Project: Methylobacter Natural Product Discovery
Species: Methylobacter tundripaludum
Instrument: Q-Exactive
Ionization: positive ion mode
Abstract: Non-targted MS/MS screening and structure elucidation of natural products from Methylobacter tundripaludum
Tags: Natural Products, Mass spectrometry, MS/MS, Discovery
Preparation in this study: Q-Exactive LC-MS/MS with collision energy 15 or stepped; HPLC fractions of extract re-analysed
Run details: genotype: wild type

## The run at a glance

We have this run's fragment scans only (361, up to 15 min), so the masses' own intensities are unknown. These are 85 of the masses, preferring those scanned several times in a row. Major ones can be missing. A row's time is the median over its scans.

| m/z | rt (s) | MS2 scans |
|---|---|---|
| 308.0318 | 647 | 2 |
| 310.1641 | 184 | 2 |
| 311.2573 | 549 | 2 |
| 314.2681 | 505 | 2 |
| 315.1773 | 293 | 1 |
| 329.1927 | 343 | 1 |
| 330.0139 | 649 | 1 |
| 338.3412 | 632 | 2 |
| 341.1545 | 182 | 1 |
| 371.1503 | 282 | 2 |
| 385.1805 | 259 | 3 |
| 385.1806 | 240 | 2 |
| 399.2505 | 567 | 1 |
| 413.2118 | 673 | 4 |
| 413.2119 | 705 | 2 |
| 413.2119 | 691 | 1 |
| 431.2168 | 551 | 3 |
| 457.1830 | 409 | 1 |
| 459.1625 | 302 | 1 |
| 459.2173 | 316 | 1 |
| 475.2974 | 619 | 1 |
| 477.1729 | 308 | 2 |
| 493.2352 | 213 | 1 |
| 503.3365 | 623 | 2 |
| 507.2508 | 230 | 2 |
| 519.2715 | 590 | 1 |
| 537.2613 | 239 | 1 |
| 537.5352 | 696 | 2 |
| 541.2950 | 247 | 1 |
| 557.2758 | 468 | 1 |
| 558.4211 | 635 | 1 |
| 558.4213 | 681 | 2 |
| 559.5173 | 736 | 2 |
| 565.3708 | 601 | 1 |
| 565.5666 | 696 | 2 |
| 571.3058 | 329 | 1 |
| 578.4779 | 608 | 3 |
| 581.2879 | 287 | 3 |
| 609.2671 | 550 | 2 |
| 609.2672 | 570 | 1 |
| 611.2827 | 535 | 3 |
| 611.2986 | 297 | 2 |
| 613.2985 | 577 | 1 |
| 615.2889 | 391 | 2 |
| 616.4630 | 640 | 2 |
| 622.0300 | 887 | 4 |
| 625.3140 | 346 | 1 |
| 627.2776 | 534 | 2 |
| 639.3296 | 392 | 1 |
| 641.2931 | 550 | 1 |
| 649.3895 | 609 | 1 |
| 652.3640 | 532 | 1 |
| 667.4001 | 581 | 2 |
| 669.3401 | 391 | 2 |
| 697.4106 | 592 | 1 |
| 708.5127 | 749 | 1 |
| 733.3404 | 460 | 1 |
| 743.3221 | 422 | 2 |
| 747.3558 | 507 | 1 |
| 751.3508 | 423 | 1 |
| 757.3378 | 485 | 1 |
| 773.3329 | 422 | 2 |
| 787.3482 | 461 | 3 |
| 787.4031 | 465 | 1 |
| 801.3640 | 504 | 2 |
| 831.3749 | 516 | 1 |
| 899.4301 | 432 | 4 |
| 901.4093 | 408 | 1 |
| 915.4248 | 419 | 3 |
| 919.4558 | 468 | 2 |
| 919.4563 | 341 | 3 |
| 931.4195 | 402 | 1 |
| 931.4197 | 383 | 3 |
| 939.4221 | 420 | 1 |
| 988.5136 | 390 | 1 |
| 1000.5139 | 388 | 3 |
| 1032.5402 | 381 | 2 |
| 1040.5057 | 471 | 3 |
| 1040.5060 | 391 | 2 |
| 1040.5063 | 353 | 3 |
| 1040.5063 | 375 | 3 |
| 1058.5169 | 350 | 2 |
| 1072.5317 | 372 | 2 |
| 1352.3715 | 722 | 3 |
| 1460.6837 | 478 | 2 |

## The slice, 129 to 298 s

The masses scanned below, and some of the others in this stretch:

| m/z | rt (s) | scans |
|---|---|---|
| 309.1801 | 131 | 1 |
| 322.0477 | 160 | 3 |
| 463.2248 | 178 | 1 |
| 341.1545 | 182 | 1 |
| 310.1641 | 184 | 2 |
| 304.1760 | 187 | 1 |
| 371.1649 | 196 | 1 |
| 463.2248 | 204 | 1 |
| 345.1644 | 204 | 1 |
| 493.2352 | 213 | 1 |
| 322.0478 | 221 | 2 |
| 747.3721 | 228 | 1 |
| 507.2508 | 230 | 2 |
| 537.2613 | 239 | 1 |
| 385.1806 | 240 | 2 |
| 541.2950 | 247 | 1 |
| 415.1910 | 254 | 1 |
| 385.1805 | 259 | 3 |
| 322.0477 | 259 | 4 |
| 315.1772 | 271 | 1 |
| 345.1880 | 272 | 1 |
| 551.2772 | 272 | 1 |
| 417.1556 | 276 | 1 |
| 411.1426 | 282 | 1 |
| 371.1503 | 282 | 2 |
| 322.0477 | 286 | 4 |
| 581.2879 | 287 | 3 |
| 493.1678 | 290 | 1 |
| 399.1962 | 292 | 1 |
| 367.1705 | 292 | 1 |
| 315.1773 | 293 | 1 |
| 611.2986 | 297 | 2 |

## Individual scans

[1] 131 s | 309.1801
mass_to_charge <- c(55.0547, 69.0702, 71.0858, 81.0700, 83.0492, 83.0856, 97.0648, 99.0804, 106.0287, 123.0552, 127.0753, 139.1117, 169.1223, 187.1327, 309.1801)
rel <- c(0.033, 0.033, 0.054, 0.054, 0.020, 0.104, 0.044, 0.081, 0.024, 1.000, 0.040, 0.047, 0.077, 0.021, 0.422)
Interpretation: Ion C16H25N2O4+, likely [M]+ of C16H25N2O4; structure open. Estimated probability 0.75.
Assigned peaks:
- 71.0858 C5H11+
- 81.0700 C6H9+
- 83.0856 C6H11+
- 97.0648 C6H9O+
- 99.0804 C6H11O+
- 123.0552 C6H7N2O+ (C10H18O3 lost)
- 127.0753 C7H11O2+ (C9H14N2O2 lost)
- 139.1117 C9H15O+ (C7H10N2O3 lost)
- 169.1223 C10H17O2+ (C6H8N2O2 lost)
- 309.1801 precursor

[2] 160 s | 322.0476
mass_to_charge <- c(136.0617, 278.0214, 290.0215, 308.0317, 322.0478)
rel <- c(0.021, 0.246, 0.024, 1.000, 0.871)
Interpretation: Tentative formulas, best first: C15H13ClNO5+, score 0.20. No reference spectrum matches.

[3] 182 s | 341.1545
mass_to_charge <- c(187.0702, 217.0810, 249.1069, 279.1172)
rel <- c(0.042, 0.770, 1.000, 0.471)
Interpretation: Ion C11H22N6NaO5+, likely [M+Na]+ of C11H22N6O5; structure open. Estimated probability 0.77.
Possible structures for C11H22N6O5 [M+Na]+ (probability):
- COCNc1nc(N(CO)COC)nc(N(CO)COC)n1 20%
- COCN(CO)c1nc(NCO)nc(N(COC)COC)n1 17%
- not listed 63%
Assigned peaks:
- 249.1069 C8H14N6NaO2+ (C3H8O3 lost)
- 279.1172 C9H16N6NaO3+ (C2H6O2 lost)

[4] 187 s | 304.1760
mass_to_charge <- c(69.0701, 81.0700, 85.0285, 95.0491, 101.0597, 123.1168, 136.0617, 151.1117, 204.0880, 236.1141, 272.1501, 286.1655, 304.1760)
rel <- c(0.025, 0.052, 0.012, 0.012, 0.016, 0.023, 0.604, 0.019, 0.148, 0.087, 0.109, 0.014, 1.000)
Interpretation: Mass differences fit CH4O to 272.1501, C5H8 to 236.1141. By mass alone: 81.0700 C6H9+. Formula: undetermined. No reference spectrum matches.

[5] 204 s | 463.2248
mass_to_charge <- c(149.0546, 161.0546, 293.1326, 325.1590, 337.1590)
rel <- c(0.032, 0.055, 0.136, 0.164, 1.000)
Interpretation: Formula: undetermined. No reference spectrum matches.

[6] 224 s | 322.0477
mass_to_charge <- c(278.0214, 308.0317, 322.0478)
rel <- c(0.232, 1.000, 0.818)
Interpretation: Tentative formulas, best first: C14H13NO6P+, score 0.14; C15H13ClNO5+, score 0.09. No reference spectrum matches.

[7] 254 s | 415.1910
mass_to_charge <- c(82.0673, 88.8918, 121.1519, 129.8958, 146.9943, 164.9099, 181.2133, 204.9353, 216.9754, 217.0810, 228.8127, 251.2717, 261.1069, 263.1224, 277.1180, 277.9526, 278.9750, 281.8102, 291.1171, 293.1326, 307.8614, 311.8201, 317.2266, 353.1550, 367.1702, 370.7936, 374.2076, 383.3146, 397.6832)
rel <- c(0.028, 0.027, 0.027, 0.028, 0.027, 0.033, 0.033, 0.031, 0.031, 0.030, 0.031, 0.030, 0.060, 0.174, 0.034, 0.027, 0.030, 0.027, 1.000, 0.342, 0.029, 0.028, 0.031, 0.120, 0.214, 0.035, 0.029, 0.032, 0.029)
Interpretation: Best ion formula, uncertain: C14H28N6NaO7+. Estimated probability 0.58.
Possible structures for C14H28N6O7 [M+Na]+ (probability):
- COCOCN(CO)c1nc(N(CO)COC)nc(N(COC)COC)n1 12%
- COCN(CO)c1nc(N(COC)COC)nc(N(COC)COCO)n1 (in silico) 9%
- not listed 79%
Assigned peaks:
- 291.1171 C9H20N2NaO7+ (C5H8N4 lost)
- 353.1550 C12H22N6NaO5+ (C2H6O2 lost)
- 367.1702 C13H24N6NaO5+ (CH4O2 lost)

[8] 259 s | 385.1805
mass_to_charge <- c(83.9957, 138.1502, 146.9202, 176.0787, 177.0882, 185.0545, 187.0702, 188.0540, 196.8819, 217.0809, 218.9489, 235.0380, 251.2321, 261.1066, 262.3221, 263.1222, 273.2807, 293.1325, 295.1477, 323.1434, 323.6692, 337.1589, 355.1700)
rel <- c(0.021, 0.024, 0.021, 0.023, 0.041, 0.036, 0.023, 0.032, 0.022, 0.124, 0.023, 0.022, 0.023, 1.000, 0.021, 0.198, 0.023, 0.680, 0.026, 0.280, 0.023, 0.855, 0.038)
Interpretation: Best ion formula, uncertain: C13H26N6NaO6+. Estimated probability 0.67.
Possible structures for C13H26N6O6 [M+Na]+ (probability):
- COCN(COC)c1nc(N(CO)CO)nc(N(COC)COC)n1 32%
- COCN(CO)c1nc(N(CO)COC)nc(N(COC)COC)n1 12%
- not listed 56%
Assigned peaks:
- 261.1066 C8H18N2NaO6+ (C5H8N4 lost)
- 293.1325 C10H18N6NaO3+ (C3H8O3 lost)
- 323.1434 C11H20N6NaO4+ (C2H6O2 lost)
- 337.1589 C12H22N6NaO4+ (CH4O2 lost)

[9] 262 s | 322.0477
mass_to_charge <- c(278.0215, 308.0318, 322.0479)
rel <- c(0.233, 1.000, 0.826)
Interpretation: Tentative formulas, best first: C14H13NO6P+, score 0.11. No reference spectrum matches.

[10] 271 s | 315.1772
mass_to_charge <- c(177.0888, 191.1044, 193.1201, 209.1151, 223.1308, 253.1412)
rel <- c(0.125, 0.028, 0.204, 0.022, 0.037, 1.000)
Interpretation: Formula: undetermined. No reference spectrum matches.

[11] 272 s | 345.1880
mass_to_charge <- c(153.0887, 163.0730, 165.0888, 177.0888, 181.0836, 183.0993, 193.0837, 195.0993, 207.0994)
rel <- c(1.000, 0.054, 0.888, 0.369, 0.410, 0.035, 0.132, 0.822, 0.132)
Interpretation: Formula: undetermined. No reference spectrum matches.

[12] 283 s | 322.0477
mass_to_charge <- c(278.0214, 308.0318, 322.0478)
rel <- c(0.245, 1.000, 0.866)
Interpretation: Tentative formulas, best first: C14H13NO6P+, score 0.10. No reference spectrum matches.

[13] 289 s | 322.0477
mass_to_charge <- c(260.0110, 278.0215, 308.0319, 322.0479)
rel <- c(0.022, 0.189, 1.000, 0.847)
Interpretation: Tentative formulas, best first: C14H13NO6P+, score 0.10. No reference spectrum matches.

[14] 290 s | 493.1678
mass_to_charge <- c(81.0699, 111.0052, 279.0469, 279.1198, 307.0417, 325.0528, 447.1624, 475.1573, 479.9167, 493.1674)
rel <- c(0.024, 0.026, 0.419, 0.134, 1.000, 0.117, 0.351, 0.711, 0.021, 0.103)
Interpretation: Ion C22H30NaO11+, likely [M+Na]+ of C22H30O11; structure open. Estimated probability 0.84.
Assigned peaks:
- 279.0469 C11H12NaO7+
- 279.1198 C13H20NaO5+
- 307.0417 C12H12NaO8+ (C10H18O3 lost)
- 325.0528 C12H14NaO9+ (C10H16O2 lost)
- 447.1624 C21H28NaO9+ (CH2O2 lost)
- 475.1573 C22H28NaO10+ (H2O lost)
- 493.1674 precursor

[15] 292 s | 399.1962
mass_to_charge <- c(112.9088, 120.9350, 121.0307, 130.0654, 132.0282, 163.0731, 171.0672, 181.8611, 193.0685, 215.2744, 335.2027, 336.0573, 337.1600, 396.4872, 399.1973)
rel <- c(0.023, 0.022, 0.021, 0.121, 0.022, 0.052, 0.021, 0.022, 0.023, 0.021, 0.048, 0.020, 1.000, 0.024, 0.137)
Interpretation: [M+Na]+ of C14H28N6O6, probably COCN(CO)c1nc(N(COC)COC)nc(N(COC)COC)n1. Estimated probability 0.81.
Possible structures for C14H28N6O6 [M+Na]+ (probability):
- COCN(CO)c1nc(N(COC)COC)nc(N(COC)COC)n1 81%
- not listed 19%
Assigned peaks:
- 130.0654 C9H8N+
- 337.1600 C12H22N6NaO4+ (C2H6O2 lost)
- 399.1973 precursor

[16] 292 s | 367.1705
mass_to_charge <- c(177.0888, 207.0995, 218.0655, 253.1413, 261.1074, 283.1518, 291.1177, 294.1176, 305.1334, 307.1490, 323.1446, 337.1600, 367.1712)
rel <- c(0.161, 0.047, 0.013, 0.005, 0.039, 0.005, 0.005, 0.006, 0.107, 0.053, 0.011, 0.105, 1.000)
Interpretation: Mass differences fit CH2O to 337.1600, C2H4O2 to 307.1490. Formula: undetermined. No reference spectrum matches.

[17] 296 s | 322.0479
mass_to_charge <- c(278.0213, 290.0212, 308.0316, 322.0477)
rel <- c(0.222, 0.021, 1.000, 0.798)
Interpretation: Tentative formulas, best first: C14H13NO6P+, score 0.08. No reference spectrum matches.

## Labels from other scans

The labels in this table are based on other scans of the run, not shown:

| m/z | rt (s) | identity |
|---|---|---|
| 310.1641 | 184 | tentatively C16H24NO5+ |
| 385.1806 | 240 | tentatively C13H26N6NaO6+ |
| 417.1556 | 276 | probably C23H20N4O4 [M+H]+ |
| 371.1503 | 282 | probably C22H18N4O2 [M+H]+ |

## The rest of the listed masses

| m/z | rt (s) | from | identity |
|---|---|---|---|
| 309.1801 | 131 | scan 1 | probably C16H25N2O4 [M]+ |
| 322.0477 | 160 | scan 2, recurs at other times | not assigned (perhaps background, or a peak's tail) |
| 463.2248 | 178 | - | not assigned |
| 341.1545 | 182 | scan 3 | probably C11H22N6O5 [M+Na]+ |
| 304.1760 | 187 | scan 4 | not assigned |
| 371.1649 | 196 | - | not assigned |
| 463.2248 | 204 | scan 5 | not assigned |
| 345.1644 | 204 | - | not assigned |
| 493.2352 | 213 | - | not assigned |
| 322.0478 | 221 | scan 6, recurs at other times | not assigned (perhaps background, or a peak's tail) |
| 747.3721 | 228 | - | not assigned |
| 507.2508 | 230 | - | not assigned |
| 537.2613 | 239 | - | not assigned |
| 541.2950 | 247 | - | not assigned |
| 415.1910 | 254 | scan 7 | tentatively C14H28N6NaO7+ |
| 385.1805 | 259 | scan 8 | tentatively C13H26N6NaO6+ |
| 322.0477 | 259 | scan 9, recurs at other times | not assigned (perhaps background, or a peak's tail) |
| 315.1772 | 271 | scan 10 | not assigned |
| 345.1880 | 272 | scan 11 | not assigned |
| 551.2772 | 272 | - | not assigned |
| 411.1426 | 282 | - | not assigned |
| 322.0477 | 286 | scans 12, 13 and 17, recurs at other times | not assigned (perhaps background, or a peak's tail) |
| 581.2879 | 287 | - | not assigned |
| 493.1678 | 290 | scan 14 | probably C22H30O11 [M+Na]+ |
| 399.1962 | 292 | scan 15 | likely COCN(CO)c1nc(N(COC)COC)nc(N(COC)COC)n1, C14H28N6O6 [M+Na]+, usually a lab contaminant |
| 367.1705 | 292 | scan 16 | not assigned |
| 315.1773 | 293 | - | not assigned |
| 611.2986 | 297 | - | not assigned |